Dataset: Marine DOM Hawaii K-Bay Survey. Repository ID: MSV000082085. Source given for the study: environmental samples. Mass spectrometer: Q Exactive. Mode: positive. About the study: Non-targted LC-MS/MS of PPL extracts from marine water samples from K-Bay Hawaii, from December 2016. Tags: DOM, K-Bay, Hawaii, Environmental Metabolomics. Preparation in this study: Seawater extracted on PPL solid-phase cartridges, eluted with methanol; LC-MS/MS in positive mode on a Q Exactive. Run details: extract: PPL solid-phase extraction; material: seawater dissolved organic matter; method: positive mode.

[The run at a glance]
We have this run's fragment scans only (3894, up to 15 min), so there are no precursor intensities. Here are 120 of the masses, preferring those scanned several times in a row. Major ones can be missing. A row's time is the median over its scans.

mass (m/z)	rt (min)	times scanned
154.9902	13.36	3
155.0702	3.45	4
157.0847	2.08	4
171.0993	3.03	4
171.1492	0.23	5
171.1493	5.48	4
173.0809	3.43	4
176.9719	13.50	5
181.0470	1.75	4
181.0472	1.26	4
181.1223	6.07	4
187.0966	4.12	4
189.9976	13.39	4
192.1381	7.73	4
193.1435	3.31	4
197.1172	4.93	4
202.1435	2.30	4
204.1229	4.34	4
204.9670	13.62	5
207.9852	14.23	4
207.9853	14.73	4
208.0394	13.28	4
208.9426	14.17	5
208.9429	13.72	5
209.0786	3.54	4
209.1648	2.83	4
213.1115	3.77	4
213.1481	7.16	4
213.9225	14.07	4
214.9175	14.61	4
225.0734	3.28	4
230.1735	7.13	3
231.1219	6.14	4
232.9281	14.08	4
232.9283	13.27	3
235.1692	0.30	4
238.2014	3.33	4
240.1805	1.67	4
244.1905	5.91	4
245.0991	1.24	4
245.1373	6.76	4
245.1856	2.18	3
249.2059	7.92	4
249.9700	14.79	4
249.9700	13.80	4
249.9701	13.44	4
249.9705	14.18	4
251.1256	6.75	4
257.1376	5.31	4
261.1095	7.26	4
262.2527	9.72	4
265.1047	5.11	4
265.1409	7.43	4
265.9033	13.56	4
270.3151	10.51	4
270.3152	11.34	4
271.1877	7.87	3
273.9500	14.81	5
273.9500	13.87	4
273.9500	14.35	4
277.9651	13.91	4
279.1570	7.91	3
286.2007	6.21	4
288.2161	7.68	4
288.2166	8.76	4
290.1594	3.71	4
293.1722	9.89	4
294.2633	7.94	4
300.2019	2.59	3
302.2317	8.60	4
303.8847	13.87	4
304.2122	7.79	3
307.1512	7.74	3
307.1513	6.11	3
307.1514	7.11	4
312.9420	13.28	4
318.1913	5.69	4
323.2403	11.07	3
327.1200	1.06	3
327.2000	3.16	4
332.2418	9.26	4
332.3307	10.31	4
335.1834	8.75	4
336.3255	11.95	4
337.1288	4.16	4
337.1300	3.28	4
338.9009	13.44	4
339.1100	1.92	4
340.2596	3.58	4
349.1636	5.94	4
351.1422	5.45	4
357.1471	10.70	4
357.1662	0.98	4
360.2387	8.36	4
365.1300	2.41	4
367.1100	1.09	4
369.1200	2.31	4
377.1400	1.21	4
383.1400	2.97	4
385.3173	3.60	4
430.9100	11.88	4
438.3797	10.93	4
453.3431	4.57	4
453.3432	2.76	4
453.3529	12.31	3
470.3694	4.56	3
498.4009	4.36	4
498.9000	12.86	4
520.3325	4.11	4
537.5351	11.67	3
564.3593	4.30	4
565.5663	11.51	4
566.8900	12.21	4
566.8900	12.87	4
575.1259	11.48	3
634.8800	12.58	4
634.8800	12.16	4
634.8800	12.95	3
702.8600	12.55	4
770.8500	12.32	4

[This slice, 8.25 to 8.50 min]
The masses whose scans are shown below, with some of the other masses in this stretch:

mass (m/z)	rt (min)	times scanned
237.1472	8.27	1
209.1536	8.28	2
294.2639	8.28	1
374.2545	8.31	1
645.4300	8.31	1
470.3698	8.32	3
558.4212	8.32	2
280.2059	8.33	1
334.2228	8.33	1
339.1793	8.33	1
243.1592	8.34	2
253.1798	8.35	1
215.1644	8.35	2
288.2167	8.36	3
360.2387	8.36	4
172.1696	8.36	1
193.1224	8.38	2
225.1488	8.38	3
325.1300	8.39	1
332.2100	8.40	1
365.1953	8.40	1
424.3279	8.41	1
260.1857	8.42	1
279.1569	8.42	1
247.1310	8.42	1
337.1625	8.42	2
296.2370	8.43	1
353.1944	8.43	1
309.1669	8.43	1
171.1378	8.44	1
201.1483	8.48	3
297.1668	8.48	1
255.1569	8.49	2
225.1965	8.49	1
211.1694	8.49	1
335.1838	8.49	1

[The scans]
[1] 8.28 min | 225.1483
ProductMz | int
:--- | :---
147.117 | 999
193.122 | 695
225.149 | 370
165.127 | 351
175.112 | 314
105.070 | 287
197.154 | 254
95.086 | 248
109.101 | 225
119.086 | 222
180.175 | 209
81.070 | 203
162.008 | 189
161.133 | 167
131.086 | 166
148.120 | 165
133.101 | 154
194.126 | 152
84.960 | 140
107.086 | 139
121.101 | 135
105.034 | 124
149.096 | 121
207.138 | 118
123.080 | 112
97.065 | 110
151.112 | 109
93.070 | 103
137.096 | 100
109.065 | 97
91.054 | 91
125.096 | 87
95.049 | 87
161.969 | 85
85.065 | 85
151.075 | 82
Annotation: The ion is C13H21O3+. Estimated probability 1.00.
Peak formulas, by exact mass:
- 81.070 = C6H9+
- 85.065 = C5H9O+
- 91.054 = C7H7+
- 93.070 = C7H9+
- 95.049 = C6H7O+
- 95.086 = C7H11+
- 97.065 = C6H9O+
- 105.034 = C7H5O+
- 105.070 = C8H9+
- 107.086 = C8H11+
- 109.065 = C7H9O+
- 109.101 = C8H13+
- 119.086 = C9H11+
- 121.101 = C9H13+
- 123.080 = C8H11O+
- 125.096 = C8H13O+
- 131.086 = C10H11+
- 133.101 = C10H13+
- 137.096 = C9H13O+
- 147.117 = C11H15+
- 149.096 = C10H13O+
- 151.075 = C9H11O2+
- 151.112 = C10H15O+
- 161.133 = C12H17+
- 165.127 = C11H17O+
- 175.112 = C12H15O+
- 193.122 = C12H17O2+
- 197.154 = C12H21O2+
- 207.138 = C13H19O2+
- 225.149 = precursor

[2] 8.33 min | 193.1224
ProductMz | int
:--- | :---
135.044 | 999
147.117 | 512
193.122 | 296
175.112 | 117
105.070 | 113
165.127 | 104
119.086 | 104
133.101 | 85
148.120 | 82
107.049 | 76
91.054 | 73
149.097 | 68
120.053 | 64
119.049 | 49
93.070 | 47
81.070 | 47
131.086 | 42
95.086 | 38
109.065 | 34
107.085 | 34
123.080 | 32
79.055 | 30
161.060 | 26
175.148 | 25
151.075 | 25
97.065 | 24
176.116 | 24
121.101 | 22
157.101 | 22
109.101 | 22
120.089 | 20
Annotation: The ion is C12H17O2+. Estimated probability 1.00.
Peak formulas, by exact mass:
- 81.070 = C6H9+
- 91.054 = C7H7+
- 93.070 = C7H9+
- 105.070 = C8H9+
- 107.049 = C7H7O+
- 119.049 = C8H7O+
- 119.086 = C9H11+
- 131.086 = C10H11+
- 133.101 = C10H13+
- 135.044 = C8H7O2+
- 147.117 = C11H15+
- 149.097 = C10H13O+
- 165.127 = C11H17O+
- 175.112 = C12H15O+
- 193.122 = precursor

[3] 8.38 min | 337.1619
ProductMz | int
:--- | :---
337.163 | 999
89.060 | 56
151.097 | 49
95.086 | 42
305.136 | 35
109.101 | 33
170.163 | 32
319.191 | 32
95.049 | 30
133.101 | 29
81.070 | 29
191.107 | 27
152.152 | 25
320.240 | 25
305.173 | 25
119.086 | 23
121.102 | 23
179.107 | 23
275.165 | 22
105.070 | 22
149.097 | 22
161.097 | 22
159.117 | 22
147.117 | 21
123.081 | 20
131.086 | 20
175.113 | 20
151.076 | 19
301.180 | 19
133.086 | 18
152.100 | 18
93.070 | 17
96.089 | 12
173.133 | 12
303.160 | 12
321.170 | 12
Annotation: Tentative composition C16H26NaO6+. Estimated probability 0.79.
Peak formulas, by exact mass:
- 81.070 = C6H9+
- 89.060 = C4H9O2+
- 93.070 = C7H9+
- 95.049 = C6H7O+
- 95.086 = C7H11+
- 105.070 = C8H9+
- 109.101 = C8H13+
- 119.086 = C9H11+
- 121.102 = C9H13+
- 123.081 = C8H11O+
- 131.086 = C10H11+
- 133.086 = C6H13O3+
- 133.101 = C10H13+
- 147.117 = C11H15+
- 149.097 = C10H13O+
- 151.076 = C9H11O2+
- 151.097 = C6H15O4+
- 159.117 = C12H15+
- 161.097 = C11H13O+
- 173.133 = C13H17+
- 175.113 = C12H15O+
- 179.107 = C11H15O2+
- 191.107 = C12H15O2+
- 305.136 = C15H22NaO5+
- 337.163 = precursor

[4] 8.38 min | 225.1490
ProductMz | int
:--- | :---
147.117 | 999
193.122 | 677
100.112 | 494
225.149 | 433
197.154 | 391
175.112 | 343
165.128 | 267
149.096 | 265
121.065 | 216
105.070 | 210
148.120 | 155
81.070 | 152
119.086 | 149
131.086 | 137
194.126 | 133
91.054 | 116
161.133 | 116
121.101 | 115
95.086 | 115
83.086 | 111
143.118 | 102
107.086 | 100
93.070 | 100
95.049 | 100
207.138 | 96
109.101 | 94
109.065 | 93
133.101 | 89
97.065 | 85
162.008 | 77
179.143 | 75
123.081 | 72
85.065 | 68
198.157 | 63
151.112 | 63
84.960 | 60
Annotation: The ion is C13H21O3+. Estimated probability 1.00.
Possible structures for C13H20O3 [M+H]+ (probability):
- 0.19 Methyl jasmonate, CCC=CCC1C(=O)CCC1CC(=O)OC
- 0.81 not listed
Peak formulas, by exact mass:
- 81.070 = C6H9+
- 83.086 = C6H11+
- 85.065 = C5H9O+
- 91.054 = C7H7+
- 93.070 = C7H9+
- 95.049 = C6H7O+
- 95.086 = C7H11+
- 97.065 = C6H9O+
- 105.070 = C8H9+
- 107.086 = C8H11+
- 109.065 = C7H9O+
- 109.101 = C8H13+
- 119.086 = C9H11+
- 121.065 = C8H9O+
- 121.101 = C9H13+
- 123.081 = C8H11O+
- 131.086 = C10H11+
- 133.101 = C10H13+
- 147.117 = C11H15+
- 149.096 = C10H13O+
- 151.112 = C10H15O+
- 161.133 = C12H17+
- 165.128 = C11H17O+
- 175.112 = C12H15O+
- 179.143 = C12H19O+
- 193.122 = C12H17O2+
- 197.154 = C12H21O2+
- 207.138 = C13H19O2+
- 225.149 = precursor

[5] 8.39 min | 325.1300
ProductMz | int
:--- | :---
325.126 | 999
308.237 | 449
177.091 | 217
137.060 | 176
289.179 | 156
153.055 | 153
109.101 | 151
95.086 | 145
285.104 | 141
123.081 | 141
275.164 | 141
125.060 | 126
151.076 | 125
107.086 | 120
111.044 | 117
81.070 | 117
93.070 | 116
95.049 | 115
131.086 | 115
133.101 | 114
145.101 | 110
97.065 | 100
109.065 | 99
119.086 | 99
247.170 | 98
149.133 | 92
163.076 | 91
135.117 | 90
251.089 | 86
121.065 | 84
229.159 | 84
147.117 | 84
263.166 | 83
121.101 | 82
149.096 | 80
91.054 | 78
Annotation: Fragments with one fitting formula: 153.055 C8H9O3+, 149.133 C11H17+, 149.096 C10H13O+, 147.117 C11H15+, 145.101 C11H13+, 135.117 C10H15+, 133.101 C10H13+, 131.086 C10H11+, 123.081 C8H11O+, 121.101 C9H13+, 119.086 C9H11+, 109.101 C8H13+, 107.086 C8H11+, 97.065 C6H9O+, 95.086 C7H11+, 93.070 C7H9+, 91.054 C7H7+, 81.070 C6H9+.

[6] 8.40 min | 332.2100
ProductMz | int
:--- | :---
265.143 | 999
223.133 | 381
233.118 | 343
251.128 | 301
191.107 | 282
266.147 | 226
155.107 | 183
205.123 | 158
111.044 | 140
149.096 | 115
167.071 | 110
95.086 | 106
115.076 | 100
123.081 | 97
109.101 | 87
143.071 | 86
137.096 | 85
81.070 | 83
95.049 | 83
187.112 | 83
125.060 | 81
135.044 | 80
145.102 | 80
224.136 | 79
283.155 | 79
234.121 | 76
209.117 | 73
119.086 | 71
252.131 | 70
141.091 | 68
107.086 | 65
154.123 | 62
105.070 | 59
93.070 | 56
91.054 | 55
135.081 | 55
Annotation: Fragments with one fitting formula: 154.123 C9H16NO+, 145.102 C11H13+, 141.091 C8H13O2+, 119.086 C9H11+, 115.076 C6H11O2+, 109.101 C8H13+, 107.086 C8H11+, 105.070 C8H9+, 95.086 C7H11+, 93.070 C7H9+, 91.054 C7H7+, 81.070 C6H9+.

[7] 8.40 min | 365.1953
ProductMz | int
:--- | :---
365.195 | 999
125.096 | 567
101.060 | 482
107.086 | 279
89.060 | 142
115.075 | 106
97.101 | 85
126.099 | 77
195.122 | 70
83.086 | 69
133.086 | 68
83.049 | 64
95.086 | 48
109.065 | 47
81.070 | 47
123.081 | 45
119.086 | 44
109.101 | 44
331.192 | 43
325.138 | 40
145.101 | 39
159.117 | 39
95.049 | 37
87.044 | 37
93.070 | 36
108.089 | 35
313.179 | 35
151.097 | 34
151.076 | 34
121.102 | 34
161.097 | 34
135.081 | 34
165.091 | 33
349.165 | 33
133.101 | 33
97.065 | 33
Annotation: C20H29O6+; most likely C20H28O6 as [M+H]+. No structure assigned. Estimated probability 0.83.
Peak formulas, by exact mass:
- 81.070 = C6H9+
- 83.049 = C5H7O+
- 83.086 = C6H11+
- 87.044 = C4H7O2+
- 89.060 = C4H9O2+
- 93.070 = C7H9+
- 95.049 = C6H7O+
- 95.086 = C7H11+
- 97.065 = C6H9O+
- 97.101 = C7H13+
- 101.060 = C5H9O2+
- 107.086 = C8H11+
- 109.065 = C7H9O+
- 109.101 = C8H13+
- 115.075 = C6H11O2+
- 119.086 = C9H11+
- 121.102 = C9H13+
- 123.081 = C8H11O+
- 125.096 = C8H13O+
- 133.086 = C6H13O3+
- 133.101 = C10H13+
- 135.081 = C9H11O+
- 145.101 = C11H13+
- 151.076 = C9H11O2+
- 151.097 = C6H15O4+
- 159.117 = C12H15+
- 161.097 = C11H13O+
- 165.091 = C10H13O2+
- 195.122 = C8H19O5+
- 349.165 = C19H25O6+
- 365.195 = precursor

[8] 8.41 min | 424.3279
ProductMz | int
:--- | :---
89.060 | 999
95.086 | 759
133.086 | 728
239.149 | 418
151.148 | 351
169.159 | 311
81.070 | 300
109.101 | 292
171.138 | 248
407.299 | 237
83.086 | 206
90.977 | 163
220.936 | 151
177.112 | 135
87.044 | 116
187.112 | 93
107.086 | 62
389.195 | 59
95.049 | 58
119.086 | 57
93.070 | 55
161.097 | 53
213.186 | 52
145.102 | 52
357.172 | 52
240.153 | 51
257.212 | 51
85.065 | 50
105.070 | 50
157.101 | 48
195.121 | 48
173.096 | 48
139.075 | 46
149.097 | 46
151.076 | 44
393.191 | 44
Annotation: C21H46NO7+; most likely C21H42O7 as [M+NH4]+. No structure assigned. Estimated probability 0.96.
Peak formulas, by exact mass:
- 81.070 = C6H9+
- 83.086 = C6H11+
- 85.065 = C5H9O+
- 87.044 = C4H7O2+
- 89.060 = C4H9O2+
- 93.070 = C7H9+
- 95.049 = C6H7O+
- 95.086 = C7H11+
- 105.070 = C8H9+
- 107.086 = C8H11+
- 109.101 = C8H13+
- 119.086 = C9H11+
- 133.086 = C6H13O3+
- 139.075 = C8H11O2+
- 145.102 = C11H13+
- 149.097 = C10H13O+
- 151.076 = C9H11O2+
- 151.148 = C11H19+
- 157.101 = C12H13+
- 161.097 = C11H13O+
- 169.159 = C11H21O+
- 171.138 = C10H19O2+
- 173.096 = C12H13O+
- 177.112 = C8H17O4+
- 187.112 = C13H15O+
- 213.186 = C13H25O2+
- 239.149 = C10H23O6+
- 407.299 = C21H43O7+

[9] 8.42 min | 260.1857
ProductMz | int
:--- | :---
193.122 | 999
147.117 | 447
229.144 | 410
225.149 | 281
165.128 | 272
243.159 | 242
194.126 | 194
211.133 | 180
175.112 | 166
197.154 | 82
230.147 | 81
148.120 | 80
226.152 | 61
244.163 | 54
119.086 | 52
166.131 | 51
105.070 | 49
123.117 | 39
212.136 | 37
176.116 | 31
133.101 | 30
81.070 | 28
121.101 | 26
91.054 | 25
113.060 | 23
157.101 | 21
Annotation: The ion is C13H26NO4+. Estimated probability 1.00.
Peak formulas, by exact mass:
- 105.070 = C8H9+
- 119.086 = C9H11+
- 147.117 = C11H15+
- 165.128 = C11H17O+
- 175.112 = C12H15O+
- 193.122 = C12H17O2+
- 197.154 = C12H21O2+
- 211.133 = C12H19O3+
- 225.149 = C13H21O3+
- 229.144 = C12H21O4+
- 243.159 = C13H23O4+

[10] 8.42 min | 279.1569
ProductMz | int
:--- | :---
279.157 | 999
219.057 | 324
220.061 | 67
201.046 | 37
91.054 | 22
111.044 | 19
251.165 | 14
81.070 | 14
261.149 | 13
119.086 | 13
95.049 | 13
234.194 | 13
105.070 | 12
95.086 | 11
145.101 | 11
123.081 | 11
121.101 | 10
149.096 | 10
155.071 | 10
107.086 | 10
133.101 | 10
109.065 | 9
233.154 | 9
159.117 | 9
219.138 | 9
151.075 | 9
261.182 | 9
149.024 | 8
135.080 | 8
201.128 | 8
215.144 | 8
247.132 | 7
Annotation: The ion is C14H24NaO4+. This ion alone may not settle the call.

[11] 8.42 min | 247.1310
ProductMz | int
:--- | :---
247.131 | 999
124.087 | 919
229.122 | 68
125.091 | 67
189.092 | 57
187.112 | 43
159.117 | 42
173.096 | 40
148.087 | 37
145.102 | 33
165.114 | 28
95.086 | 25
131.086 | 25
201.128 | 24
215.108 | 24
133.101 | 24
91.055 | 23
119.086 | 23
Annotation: The ion is C13H20NaO3+. This ion alone may not settle the call.

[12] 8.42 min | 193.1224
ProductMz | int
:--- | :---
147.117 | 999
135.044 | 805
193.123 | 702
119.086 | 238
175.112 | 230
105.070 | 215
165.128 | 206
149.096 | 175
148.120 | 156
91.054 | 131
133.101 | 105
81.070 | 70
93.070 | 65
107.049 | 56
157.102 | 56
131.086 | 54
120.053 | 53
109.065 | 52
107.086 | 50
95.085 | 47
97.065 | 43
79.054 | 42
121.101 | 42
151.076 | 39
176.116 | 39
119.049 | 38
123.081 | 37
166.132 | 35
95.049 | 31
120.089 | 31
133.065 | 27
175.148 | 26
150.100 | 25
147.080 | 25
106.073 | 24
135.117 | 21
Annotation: The ion is C12H17O2+. Estimated probability 1.00.
Peak formulas, by exact mass:
- 79.054 = C6H7+
- 81.070 = C6H9+
- 91.054 = C7H7+
- 93.070 = C7H9+
- 95.085 = C7H11+
- 97.065 = C6H9O+
- 105.070 = C8H9+
- 107.049 = C7H7O+
- 107.086 = C8H11+
- 109.065 = C7H9O+
- 119.086 = C9H11+
- 121.101 = C9H13+
- 131.086 = C10H11+
- 133.101 = C10H13+
- 135.044 = C8H7O2+
- 147.117 = C11H15+
- 149.096 = C10H13O+
- 157.102 = C12H13+
- 165.128 = C11H17O+
- 175.112 = C12H15O+
- 193.123 = precursor

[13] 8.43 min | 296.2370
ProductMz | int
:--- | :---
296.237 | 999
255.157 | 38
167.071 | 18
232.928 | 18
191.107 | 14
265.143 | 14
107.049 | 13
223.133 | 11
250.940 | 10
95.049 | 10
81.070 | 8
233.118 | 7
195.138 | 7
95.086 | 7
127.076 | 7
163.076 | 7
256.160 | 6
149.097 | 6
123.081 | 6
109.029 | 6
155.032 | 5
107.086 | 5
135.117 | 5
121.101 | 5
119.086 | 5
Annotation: Fragments with one fitting formula: 135.117 C10H15+, 121.101 C9H13+, 119.086 C9H11+, 107.086 C8H11+, 95.086 C7H11+, 81.070 C6H9+.

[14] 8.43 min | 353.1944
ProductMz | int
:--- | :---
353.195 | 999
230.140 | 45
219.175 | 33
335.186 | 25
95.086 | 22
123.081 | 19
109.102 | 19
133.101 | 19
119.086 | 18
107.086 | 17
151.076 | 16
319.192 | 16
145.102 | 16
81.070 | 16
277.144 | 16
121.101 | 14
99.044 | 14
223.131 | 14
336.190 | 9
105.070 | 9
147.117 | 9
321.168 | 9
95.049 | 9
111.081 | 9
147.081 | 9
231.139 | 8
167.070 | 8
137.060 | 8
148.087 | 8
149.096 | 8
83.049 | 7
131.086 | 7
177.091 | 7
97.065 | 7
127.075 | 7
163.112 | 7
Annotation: Tentative composition C19H29O6+. This ion alone may not settle the call. Estimated probability 0.73.
Peak formulas, by exact mass:
- 81.070 = C6H9+
- 83.049 = C5H7O+
- 95.049 = C6H7O+
- 95.086 = C7H11+
- 97.065 = C6H9O+
- 99.044 = C5H7O2+
- 105.070 = C8H9+
- 107.086 = C8H11+
- 109.102 = C8H13+
- 111.081 = C7H11O+
- 119.086 = C9H11+
- 121.101 = C9H13+
- 123.081 = C8H11O+
- 127.075 = C7H11O2+
- 131.086 = C10H11+
- 133.101 = C10H13+
- 137.060 = C8H9O2+
- 145.102 = C11H13+
- 147.081 = C10H11O+
- 147.117 = C11H15+
- 149.096 = C10H13O+
- 151.076 = C9H11O2+
- 163.112 = C11H15O+
- 167.070 = C9H11O3+
- 177.091 = C11H13O2+
- 219.175 = C15H23O+
- 231.139 = C15H19O2+
- 277.144 = C16H21O4+
- 321.168 = C18H25O5+
- 335.186 = C19H27O5+
- 353.195 = precursor

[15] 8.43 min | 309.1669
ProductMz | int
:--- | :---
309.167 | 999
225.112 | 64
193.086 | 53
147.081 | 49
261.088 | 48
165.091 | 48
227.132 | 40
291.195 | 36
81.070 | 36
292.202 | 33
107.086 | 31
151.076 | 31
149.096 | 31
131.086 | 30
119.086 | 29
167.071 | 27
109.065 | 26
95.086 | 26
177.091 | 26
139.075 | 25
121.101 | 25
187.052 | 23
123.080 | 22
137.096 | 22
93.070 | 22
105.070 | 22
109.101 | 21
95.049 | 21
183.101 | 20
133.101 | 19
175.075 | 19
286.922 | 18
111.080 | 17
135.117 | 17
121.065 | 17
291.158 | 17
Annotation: Tentative composition C15H26NaO5+. The call may need more than this one scan. Estimated probability 0.68.
Peak formulas, by exact mass:
- 81.070 = C6H9+
- 93.070 = C7H9+
- 95.049 = C6H7O+
- 95.086 = C7H11+
- 105.070 = C8H9+
- 107.086 = C8H11+
- 109.065 = C7H9O+
- 109.101 = C8H13+
- 111.080 = C7H11O+
- 119.086 = C9H11+
- 121.065 = C8H9O+
- 121.101 = C9H13+
- 123.080 = C8H11O+
- 131.086 = C10H11+
- 133.101 = C10H13+
- 135.117 = C10H15+
- 137.096 = C9H13O+
- 139.075 = C8H11O2+
- 147.081 = C10H11O+
- 149.096 = C10H13O+
- 151.076 = C9H11O2+
- 165.091 = C10H13O2+
- 167.071 = C9H11O3+
- 183.101 = C10H15O3+
- 225.112 = C12H17O4+
- 291.158 = C15H24NaO4+
- 309.167 = precursor

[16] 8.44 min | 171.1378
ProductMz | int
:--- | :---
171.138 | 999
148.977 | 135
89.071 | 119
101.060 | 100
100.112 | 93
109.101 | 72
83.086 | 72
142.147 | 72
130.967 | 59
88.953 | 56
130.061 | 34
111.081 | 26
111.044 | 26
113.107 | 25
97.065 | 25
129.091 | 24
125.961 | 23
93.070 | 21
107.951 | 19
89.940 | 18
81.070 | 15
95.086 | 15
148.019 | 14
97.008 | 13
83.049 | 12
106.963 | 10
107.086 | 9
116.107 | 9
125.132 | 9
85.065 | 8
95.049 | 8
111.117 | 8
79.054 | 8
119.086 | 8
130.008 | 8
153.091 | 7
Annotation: C10H19O2+; most likely C10H18O2 as [M+H]+. No structure assigned.

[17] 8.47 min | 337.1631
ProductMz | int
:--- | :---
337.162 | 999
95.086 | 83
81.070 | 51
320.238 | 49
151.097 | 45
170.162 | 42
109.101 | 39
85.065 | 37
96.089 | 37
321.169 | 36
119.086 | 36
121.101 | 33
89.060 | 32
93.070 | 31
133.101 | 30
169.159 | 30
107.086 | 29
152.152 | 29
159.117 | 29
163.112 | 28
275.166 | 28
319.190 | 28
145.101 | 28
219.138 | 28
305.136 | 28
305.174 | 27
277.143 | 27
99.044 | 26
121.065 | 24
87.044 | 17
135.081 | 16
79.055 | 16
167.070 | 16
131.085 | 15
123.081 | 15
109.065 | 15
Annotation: Tentative composition C16H26NaO6+. A better scan would help confirm this. Estimated probability 0.75.
Peak formulas, by exact mass:
- 79.055 = C6H7+
- 81.070 = C6H9+
- 85.065 = C5H9O+
- 87.044 = C4H7O2+
- 89.060 = C4H9O2+
- 93.070 = C7H9+
- 95.086 = C7H11+
- 99.044 = C5H7O2+
- 107.086 = C8H11+
- 109.065 = C7H9O+
- 109.101 = C8H13+
- 119.086 = C9H11+
- 121.065 = C8H9O+
- 121.101 = C9H13+
- 123.081 = C8H11O+
- 131.085 = C10H11+
- 133.101 = C10H13+
- 135.081 = C9H11O+
- 145.101 = C11H13+
- 151.097 = C6H15O4+
- 159.117 = C12H15+
- 163.112 = C11H15O+
- 167.070 = C9H11O3+
- 169.159 = C11H21O+
- 219.138 = C14H19O2+
- 305.136 = C15H22NaO5+
- 337.162 = precursor

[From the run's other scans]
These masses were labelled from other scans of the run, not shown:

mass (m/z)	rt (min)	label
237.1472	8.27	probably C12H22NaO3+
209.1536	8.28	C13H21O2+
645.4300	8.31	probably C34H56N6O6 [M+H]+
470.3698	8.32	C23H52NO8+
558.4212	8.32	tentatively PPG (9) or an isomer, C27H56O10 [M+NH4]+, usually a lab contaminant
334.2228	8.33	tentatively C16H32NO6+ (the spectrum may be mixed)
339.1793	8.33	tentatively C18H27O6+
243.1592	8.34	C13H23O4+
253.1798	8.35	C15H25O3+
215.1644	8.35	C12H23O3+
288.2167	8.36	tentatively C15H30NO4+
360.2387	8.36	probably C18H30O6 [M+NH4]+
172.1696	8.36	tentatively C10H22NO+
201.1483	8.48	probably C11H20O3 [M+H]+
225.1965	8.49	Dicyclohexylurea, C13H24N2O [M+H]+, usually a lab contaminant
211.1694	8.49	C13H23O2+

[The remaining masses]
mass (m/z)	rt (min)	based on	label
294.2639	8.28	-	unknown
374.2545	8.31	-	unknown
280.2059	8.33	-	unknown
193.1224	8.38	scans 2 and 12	C12H17O2+
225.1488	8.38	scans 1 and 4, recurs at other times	C13H21O3+ (perhaps background, or a peak's tail)
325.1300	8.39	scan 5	unknown
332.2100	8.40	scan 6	unknown
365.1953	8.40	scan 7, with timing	probably C20H28O6 [M+H]+, though it may just be [M+Na]+ of the molecule that gives 360.2387 (C18H30O6)
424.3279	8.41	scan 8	probably C21H42O7 [M+NH4]+
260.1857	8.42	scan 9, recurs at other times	C13H26NO4+ (perhaps background, or a peak's tail)
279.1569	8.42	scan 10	probably C14H24NaO4+
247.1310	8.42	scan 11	probably C13H20NaO3+
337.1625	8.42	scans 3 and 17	tentatively C16H26NaO6+
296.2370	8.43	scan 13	unknown
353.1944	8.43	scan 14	tentatively C19H29O6+
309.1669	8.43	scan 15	tentatively C15H26NaO5+
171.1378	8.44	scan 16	probably C10H18O2 [M+H]+
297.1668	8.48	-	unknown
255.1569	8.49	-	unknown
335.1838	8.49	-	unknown